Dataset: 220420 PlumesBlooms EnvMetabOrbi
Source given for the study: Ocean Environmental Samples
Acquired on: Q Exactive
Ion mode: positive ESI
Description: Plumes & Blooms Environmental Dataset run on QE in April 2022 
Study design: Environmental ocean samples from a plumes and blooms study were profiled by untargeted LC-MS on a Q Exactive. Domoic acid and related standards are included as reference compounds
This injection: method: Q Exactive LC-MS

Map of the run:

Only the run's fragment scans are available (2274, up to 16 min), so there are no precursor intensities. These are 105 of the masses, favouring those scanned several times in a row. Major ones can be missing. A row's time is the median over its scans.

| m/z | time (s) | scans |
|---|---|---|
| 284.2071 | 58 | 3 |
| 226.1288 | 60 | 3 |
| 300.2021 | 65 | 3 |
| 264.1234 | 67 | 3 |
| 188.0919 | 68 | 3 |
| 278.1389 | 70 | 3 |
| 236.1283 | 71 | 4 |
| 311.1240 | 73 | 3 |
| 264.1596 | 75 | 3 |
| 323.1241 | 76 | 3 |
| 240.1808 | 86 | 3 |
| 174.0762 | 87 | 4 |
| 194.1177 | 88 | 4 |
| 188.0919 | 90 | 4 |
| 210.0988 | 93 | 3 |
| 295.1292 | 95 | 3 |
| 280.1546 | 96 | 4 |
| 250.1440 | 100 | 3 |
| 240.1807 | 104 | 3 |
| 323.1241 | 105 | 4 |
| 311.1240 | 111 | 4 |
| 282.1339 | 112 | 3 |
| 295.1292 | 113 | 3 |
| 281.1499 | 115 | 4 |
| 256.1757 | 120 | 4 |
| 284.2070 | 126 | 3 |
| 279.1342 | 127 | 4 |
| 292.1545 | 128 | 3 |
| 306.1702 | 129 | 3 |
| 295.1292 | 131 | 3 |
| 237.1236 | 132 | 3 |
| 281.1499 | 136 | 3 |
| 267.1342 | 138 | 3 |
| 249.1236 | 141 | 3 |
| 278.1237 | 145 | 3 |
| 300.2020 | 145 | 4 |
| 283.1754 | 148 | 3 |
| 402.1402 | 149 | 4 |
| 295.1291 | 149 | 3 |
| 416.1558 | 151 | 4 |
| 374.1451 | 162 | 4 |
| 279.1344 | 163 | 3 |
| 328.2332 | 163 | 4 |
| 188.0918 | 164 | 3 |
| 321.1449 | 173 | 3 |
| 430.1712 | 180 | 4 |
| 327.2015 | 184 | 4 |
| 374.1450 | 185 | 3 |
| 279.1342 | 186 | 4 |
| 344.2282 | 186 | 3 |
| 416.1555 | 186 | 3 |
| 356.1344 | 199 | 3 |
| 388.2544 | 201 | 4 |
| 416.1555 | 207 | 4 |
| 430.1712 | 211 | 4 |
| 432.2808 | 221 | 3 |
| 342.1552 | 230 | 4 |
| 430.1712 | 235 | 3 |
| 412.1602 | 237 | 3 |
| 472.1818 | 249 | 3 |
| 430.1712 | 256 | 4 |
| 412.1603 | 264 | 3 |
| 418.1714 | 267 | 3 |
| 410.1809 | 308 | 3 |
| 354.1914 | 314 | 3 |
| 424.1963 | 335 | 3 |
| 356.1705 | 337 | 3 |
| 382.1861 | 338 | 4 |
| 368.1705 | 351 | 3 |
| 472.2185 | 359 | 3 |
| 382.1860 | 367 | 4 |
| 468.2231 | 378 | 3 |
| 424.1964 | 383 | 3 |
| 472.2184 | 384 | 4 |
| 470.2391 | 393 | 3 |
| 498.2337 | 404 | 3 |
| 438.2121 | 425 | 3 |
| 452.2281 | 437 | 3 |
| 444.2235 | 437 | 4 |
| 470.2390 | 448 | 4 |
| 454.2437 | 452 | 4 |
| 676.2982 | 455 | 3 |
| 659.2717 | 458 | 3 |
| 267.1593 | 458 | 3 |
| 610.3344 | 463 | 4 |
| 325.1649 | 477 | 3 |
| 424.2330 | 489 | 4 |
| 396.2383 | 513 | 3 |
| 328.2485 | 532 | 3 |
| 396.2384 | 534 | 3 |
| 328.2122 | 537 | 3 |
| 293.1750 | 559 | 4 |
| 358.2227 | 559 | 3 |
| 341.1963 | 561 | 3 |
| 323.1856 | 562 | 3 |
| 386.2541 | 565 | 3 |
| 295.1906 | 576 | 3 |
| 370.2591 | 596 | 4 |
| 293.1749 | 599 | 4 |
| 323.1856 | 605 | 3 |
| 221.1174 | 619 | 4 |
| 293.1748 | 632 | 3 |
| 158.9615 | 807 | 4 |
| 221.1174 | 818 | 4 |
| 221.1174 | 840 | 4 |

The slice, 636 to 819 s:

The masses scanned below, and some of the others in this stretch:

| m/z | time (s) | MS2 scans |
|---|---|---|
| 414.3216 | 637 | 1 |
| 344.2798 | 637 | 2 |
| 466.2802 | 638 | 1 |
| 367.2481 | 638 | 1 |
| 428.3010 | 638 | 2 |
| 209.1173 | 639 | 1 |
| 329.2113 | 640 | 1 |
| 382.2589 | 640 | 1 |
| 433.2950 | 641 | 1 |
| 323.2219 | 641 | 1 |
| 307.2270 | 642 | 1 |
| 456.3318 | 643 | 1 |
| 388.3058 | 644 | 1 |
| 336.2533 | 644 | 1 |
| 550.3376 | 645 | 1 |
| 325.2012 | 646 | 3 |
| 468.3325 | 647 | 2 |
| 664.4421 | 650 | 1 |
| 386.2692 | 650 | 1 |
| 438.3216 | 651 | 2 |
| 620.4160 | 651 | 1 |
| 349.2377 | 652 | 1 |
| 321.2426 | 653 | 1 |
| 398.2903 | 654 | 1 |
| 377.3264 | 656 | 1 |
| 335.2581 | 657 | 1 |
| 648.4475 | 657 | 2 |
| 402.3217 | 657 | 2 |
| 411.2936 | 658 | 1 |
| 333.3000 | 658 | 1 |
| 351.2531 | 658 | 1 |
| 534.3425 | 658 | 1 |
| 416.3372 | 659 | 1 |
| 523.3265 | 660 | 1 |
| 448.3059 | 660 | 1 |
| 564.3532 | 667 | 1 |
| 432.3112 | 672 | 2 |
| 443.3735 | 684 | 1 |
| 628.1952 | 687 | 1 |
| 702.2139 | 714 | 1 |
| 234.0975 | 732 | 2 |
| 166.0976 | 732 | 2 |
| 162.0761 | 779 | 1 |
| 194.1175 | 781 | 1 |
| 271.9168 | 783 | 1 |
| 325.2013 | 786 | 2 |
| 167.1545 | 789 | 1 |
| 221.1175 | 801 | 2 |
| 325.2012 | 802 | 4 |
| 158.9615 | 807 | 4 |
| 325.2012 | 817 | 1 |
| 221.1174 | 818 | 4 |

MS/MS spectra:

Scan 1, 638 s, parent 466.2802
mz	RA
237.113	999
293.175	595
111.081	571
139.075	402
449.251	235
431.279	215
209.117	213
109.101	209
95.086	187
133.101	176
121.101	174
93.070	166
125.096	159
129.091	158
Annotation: Ion formula probably C25H40NO7+.
Peak formulas, by exact mass:
93.070 C7H9+
95.086 C7H11+
109.101 C8H13+
111.081 C7H11O+
121.101 C9H13+
125.096 C8H13O+
129.091 C7H13O2+
133.101 C10H13+
139.075 C8H11O2+
209.117 C12H17O3+
237.113 C13H17O4+
293.175 C17H25O4+
Ranked candidates for C25H36O7 [M+NH4]+:
COc1cc(C(=O)OC2CC(C)=CCCC3(C)OC3C(O)C2C(C)C)cc(OC)c1OC (0.38)
COc1cc(C(=O)OC2C=C(C)CCC3OC3(C)CC(O)C2C(C)C)cc(OC)c1OC (0.05)
something else (0.57)

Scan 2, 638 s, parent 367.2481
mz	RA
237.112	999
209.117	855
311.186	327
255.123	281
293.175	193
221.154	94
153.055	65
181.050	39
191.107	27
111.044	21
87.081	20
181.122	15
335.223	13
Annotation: Ion formula probably C21H35O5+.
Peak formulas, by exact mass:
153.055 C8H9O3+
209.117 C12H17O3+
221.154 C14H21O2+
237.112 C13H17O4+
255.123 C13H19O5+
293.175 C17H25O4+ (loss of C4H10O)
311.186 C17H27O5+ (loss of C4H8)

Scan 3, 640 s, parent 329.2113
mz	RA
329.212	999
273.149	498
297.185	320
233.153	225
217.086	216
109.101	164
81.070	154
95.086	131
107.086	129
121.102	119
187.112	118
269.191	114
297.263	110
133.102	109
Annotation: Ion formula C21H29O3+; adduct and structure open.
Peak formulas, by exact mass:
81.070 C6H9+
95.086 C7H11+
107.086 C8H11+
109.101 C8H13+
121.102 C9H13+
133.102 C10H13+
187.112 C13H15O+
217.086 C13H13O3+
233.153 C15H21O2+ (loss of C6H8O)
269.191 C19H25O+ (loss of C2H4O2)
273.149 C17H21O3+ (loss of C4H8)
297.185 C20H25O2+ (loss of CH4O)
329.212 C21H29O3+ precursor

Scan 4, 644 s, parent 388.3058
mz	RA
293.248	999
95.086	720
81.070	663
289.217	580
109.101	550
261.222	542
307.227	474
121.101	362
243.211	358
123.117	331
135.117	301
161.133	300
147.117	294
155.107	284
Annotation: Ion formula C21H42NO5+; adduct and structure open.
Peak formulas, by exact mass:
81.070 C6H9+
95.086 C7H11+
109.101 C8H13+
121.101 C9H13+
123.117 C9H15+
135.117 C10H15+
147.117 C11H15+
155.107 C9H15O2+
161.133 C12H17+
243.211 C18H27+
261.222 C18H29O+
289.217 C19H29O2+
293.248 C19H33O2+
307.227 C19H31O3+

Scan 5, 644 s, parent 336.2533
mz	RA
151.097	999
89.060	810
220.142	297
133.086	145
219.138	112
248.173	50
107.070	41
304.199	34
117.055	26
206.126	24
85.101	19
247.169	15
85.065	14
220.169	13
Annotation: Ion formula probably C20H34NO3+. This ion alone may not settle the call. Much of the strong signal is not assigned to this ion.

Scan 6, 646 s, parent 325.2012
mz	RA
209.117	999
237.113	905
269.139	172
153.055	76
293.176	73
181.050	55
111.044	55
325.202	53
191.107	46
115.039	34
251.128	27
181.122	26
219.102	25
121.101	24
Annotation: Ion C18H29O5+, likely [M+H]+ of C18H28O5; structure open.
Peak formulas, by exact mass:
111.044 C6H7O2+
153.055 C8H9O3+
181.050 C9H9O4+
191.107 C12H15O2+
209.117 C12H17O3+
237.113 C13H17O4+ (loss of C5H12O)
269.139 C14H21O5+ (loss of C4H8)
325.202 C18H29O5+ precursor

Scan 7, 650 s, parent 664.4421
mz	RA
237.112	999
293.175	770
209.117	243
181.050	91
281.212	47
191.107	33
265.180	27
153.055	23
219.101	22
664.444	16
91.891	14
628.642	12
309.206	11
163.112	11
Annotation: Ranked ion formulas (unconfirmed): C37H62NO9+, score 0.82. Under C37H62NO9+: peaks explained: 293.175 C17H25O4+, 281.212 C17H29O3+, 237.112 C13H17O4+, 209.117 C12H17O3+, 181.050 C9H9O4+.

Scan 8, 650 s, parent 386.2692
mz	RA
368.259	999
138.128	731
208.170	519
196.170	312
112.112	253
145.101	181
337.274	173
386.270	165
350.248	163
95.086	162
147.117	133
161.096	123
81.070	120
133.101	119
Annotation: Ion formula C24H36NO3+; adduct and structure open.
Peak formulas, by exact mass:
81.070 C6H9+
95.086 C7H11+
112.112 C7H14N+
133.101 C10H13+
138.128 C9H16N+
145.101 C11H13+
147.117 C11H15+
161.096 C11H13O+
196.170 C12H22NO+
208.170 C13H22NO+
350.248 C24H32NO+ (loss of 2 H2O)
368.259 C24H34NO2+ (loss of H2O)
386.270 C24H36NO3+ precursor

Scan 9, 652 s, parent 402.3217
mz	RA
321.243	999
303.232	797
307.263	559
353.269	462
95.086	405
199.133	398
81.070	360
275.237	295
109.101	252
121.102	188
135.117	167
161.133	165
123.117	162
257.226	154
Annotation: Ion C22H44NO5+, likely [M+NH4]+ of C22H40O5; structure open.
Peak formulas, by exact mass:
81.070 C6H9+
95.086 C7H11+
109.101 C8H13+
121.102 C9H13+
123.117 C9H15+
135.117 C10H15+
161.133 C12H17+
199.133 C11H19O3+
257.226 C19H29+
275.237 C19H31O+
303.232 C20H31O2+
307.263 C20H35O2+
321.243 C20H33O3+
353.269 C21H37O4+

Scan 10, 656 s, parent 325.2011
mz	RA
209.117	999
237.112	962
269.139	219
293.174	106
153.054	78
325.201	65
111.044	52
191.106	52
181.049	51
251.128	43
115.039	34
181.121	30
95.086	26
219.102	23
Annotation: Ion C18H29O5+, likely [M+H]+ of C18H28O5; structure open.
Peak formulas, by exact mass:
111.044 C6H7O2+
153.054 C8H9O3+
181.049 C9H9O4+
191.106 C12H15O2+
209.117 C12H17O3+
237.112 C13H17O4+ (loss of C5H12O)
251.128 C14H19O4+ (loss of C4H10O)
269.139 C14H21O5+ (loss of C4H8)
293.174 C17H25O4+ (loss of CH4O)
325.201 C18H29O5+ precursor

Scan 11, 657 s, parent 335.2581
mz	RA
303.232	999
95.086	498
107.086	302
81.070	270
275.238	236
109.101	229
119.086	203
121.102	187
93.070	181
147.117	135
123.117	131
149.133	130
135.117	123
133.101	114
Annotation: Ion formula C21H35O3+; adduct and structure open.
Peak formulas, by exact mass:
81.070 C6H9+
93.070 C7H9+
95.086 C7H11+
107.086 C8H11+
109.101 C8H13+
119.086 C9H11+
121.102 C9H13+
123.117 C9H15+
133.101 C10H13+
135.117 C10H15+
147.117 C11H15+
149.133 C11H17+
275.238 C19H31O+ (loss of C2H4O2)
303.232 C20H31O2+ (loss of CH4O)

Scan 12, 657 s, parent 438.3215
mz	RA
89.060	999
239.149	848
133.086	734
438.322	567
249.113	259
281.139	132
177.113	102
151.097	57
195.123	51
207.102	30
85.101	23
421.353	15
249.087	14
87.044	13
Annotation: Small ions: 151.097 C6H15O4+, 133.086 C6H13O3+, 89.060 C4H9O2+. Commonly read as 133.086 (polyethylene glycol unit), 89.060 (polyethylene glycol unit), though other structures fit.

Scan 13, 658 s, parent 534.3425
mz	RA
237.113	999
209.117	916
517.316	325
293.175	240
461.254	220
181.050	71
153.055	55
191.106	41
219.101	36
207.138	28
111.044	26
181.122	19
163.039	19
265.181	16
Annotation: Ion C30H48NO7+, likely [M+NH4]+ of C30H44O7; structure open.
Peak formulas, by exact mass:
153.055 C8H9O3+
181.050 C9H9O4+
191.106 C12H15O2+
209.117 C12H17O3+
237.113 C13H17O4+
293.175 C17H25O4+
461.254 C26H37O7+ (loss of C4H11N)
517.316 C30H45O7+ (loss of NH3)

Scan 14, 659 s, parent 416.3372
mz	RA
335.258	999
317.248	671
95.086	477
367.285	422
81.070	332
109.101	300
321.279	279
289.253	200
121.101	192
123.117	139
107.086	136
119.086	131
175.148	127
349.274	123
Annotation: Ion C23H46NO5+, likely [M+NH4]+ of C23H42O5; structure open.
Peak formulas, by exact mass:
81.070 C6H9+
95.086 C7H11+
107.086 C8H11+
109.101 C8H13+
119.086 C9H11+
121.101 C9H13+
123.117 C9H15+
175.148 C13H19+
289.253 C20H33O+
317.248 C21H33O2+
321.279 C21H37O2+
335.258 C21H35O3+
349.274 C22H37O3+
367.285 C22H39O4+

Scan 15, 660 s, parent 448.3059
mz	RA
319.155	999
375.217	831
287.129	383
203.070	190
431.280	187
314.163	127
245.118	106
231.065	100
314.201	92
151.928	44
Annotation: Ion formula probably C26H42NO5+.
Peak formulas, by exact mass:
203.070 C12H11O3+
231.065 C13H11O4+
245.118 C15H17O3+
319.155 C18H23O5+
375.217 C22H31O5+ (loss of C4H11N)
431.280 C26H39O5+ (loss of NH3)

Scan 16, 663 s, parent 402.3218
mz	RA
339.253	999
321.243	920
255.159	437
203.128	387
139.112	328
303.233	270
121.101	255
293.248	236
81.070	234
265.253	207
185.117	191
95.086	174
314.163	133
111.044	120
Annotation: Ion C22H44NO5+, likely [M+NH4]+ of C22H40O5; structure open.
Peak formulas, by exact mass:
81.070 C6H9+
95.086 C7H11+
111.044 C6H7O2+
121.101 C9H13+
139.112 C9H15O+
185.117 C10H17O3+
203.128 C10H19O4+
265.253 C18H33O+
293.248 C19H33O2+
303.233 C20H31O2+
321.243 C20H33O3+
339.253 C20H35O4+
Ranked candidates for C22H40O5 [M+NH4]+:
10-dodecanoyloxy-10-oxodecanoic acid, CCCCCCCCCCCC(=O)OC(=O)CCCCCCCCC(=O)O (0.08)
CCCCCCCCOC(=O)CCCCCCCCC(=O)OCC=CCO (in silico) (0.05)
1-O-octyl 10-O-(3-oxobutan-2-yl) decanedioate, CCCCCCCCOC(=O)CCCCCCCCC(=O)OC(C)C(C)=O (0.04)
something else (0.83)

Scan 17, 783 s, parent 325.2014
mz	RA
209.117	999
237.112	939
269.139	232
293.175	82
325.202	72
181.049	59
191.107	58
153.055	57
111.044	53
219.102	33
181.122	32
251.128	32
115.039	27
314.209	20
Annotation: Ion C18H29O5+, likely [M+H]+ of C18H28O5; structure open.
Peak formulas, by exact mass:
111.044 C6H7O2+
153.055 C8H9O3+
181.049 C9H9O4+
191.107 C12H15O2+
209.117 C12H17O3+
237.112 C13H17O4+ (loss of C5H12O)
269.139 C14H21O5+ (loss of C4H8)
293.175 C17H25O4+ (loss of CH4O)
325.202 C18H29O5+ precursor

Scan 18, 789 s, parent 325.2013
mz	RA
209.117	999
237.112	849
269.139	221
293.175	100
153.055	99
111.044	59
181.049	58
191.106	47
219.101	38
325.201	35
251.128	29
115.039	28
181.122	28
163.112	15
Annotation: Ion C18H29O5+, likely [M+H]+ of C18H28O5; structure open.
Peak formulas, by exact mass:
111.044 C6H7O2+
153.055 C8H9O3+
181.049 C9H9O4+
191.106 C12H15O2+
209.117 C12H17O3+
237.112 C13H17O4+ (loss of C5H12O)
269.139 C14H21O5+ (loss of C4H8)
293.175 C17H25O4+ (loss of CH4O)
325.201 C18H29O5+ precursor

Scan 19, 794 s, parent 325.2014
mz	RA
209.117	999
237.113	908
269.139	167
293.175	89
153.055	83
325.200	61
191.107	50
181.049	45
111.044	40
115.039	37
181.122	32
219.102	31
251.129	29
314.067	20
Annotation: Ion C18H29O5+, likely [M+H]+ of C18H28O5; structure open.
Peak formulas, by exact mass:
111.044 C6H7O2+
153.055 C8H9O3+
181.049 C9H9O4+
191.107 C12H15O2+
209.117 C12H17O3+
237.113 C13H17O4+ (loss of C5H12O)
269.139 C14H21O5+ (loss of C4H8)
293.175 C17H25O4+ (loss of CH4O)
325.200 C18H29O5+ precursor

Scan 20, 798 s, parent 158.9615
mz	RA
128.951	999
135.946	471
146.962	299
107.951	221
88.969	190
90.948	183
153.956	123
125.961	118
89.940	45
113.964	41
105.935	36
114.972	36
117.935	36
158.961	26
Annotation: Reads as salt cluster ion.

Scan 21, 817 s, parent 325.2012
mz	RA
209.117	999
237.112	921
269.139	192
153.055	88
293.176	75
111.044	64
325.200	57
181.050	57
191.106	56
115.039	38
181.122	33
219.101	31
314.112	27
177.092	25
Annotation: Ion C18H29O5+, likely [M+H]+ of C18H28O5; structure open.
Peak formulas, by exact mass:
111.044 C6H7O2+
153.055 C8H9O3+
181.050 C9H9O4+
191.106 C12H15O2+
209.117 C12H17O3+
237.112 C13H17O4+ (loss of C5H12O)
269.139 C14H21O5+ (loss of C4H8)
325.200 C18H29O5+ precursor

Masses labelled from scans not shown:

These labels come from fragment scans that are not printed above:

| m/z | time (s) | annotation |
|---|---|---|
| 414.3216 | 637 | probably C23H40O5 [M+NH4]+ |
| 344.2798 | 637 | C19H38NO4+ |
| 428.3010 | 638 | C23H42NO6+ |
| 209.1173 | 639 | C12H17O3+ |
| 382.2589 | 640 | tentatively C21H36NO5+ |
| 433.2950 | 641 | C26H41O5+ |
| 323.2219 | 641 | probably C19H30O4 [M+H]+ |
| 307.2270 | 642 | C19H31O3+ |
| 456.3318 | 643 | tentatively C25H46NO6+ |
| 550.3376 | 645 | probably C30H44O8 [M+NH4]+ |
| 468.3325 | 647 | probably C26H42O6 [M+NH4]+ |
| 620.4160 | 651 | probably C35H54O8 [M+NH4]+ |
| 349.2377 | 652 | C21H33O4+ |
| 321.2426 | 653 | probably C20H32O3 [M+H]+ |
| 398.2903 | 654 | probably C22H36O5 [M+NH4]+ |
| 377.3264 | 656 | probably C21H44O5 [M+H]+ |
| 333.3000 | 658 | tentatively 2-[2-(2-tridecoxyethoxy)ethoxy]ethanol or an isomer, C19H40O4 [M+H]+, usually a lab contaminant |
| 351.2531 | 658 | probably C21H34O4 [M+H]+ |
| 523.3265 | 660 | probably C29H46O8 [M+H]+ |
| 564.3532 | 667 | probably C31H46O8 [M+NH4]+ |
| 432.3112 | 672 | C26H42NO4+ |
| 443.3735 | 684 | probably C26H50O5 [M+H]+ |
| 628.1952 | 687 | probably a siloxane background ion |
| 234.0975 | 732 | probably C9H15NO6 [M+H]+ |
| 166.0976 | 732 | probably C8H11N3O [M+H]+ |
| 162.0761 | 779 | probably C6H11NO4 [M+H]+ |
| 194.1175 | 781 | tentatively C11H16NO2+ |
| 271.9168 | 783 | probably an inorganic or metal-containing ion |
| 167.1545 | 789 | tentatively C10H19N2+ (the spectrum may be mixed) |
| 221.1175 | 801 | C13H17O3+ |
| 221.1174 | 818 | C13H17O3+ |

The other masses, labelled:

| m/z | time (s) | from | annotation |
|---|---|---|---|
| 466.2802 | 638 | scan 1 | tentatively C25H40NO7+ |
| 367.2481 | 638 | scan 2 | tentatively C21H35O5+ |
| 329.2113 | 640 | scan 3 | C21H29O3+ |
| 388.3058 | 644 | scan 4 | C21H42NO5+ |
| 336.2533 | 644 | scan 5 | tentatively C20H34NO3+ (the spectrum may be mixed) |
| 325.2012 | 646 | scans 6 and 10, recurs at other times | probably C18H28O5 [M+H]+ (perhaps background, or a peak's tail) |
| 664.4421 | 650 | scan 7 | no label |
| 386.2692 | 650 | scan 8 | C24H36NO3+ |
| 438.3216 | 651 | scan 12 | no label |
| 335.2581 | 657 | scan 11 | C21H35O3+ |
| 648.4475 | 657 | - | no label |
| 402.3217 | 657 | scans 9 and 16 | probably C22H40O5 [M+NH4]+ |
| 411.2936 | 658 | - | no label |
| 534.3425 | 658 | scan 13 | probably C30H44O7 [M+NH4]+ |
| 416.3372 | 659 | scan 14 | probably C23H42O5 [M+NH4]+ |
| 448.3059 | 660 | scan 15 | tentatively C26H42NO5+ |
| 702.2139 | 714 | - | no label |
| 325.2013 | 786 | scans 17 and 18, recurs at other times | probably C18H28O5 [M+H]+ (perhaps background, or a peak's tail) |
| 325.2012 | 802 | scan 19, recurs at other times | probably C18H28O5 [M+H]+ (perhaps background, or a peak's tail) |
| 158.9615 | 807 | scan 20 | probably a salt cluster ion |
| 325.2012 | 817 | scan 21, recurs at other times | probably C18H28O5 [M+H]+ (perhaps background, or a peak's tail) |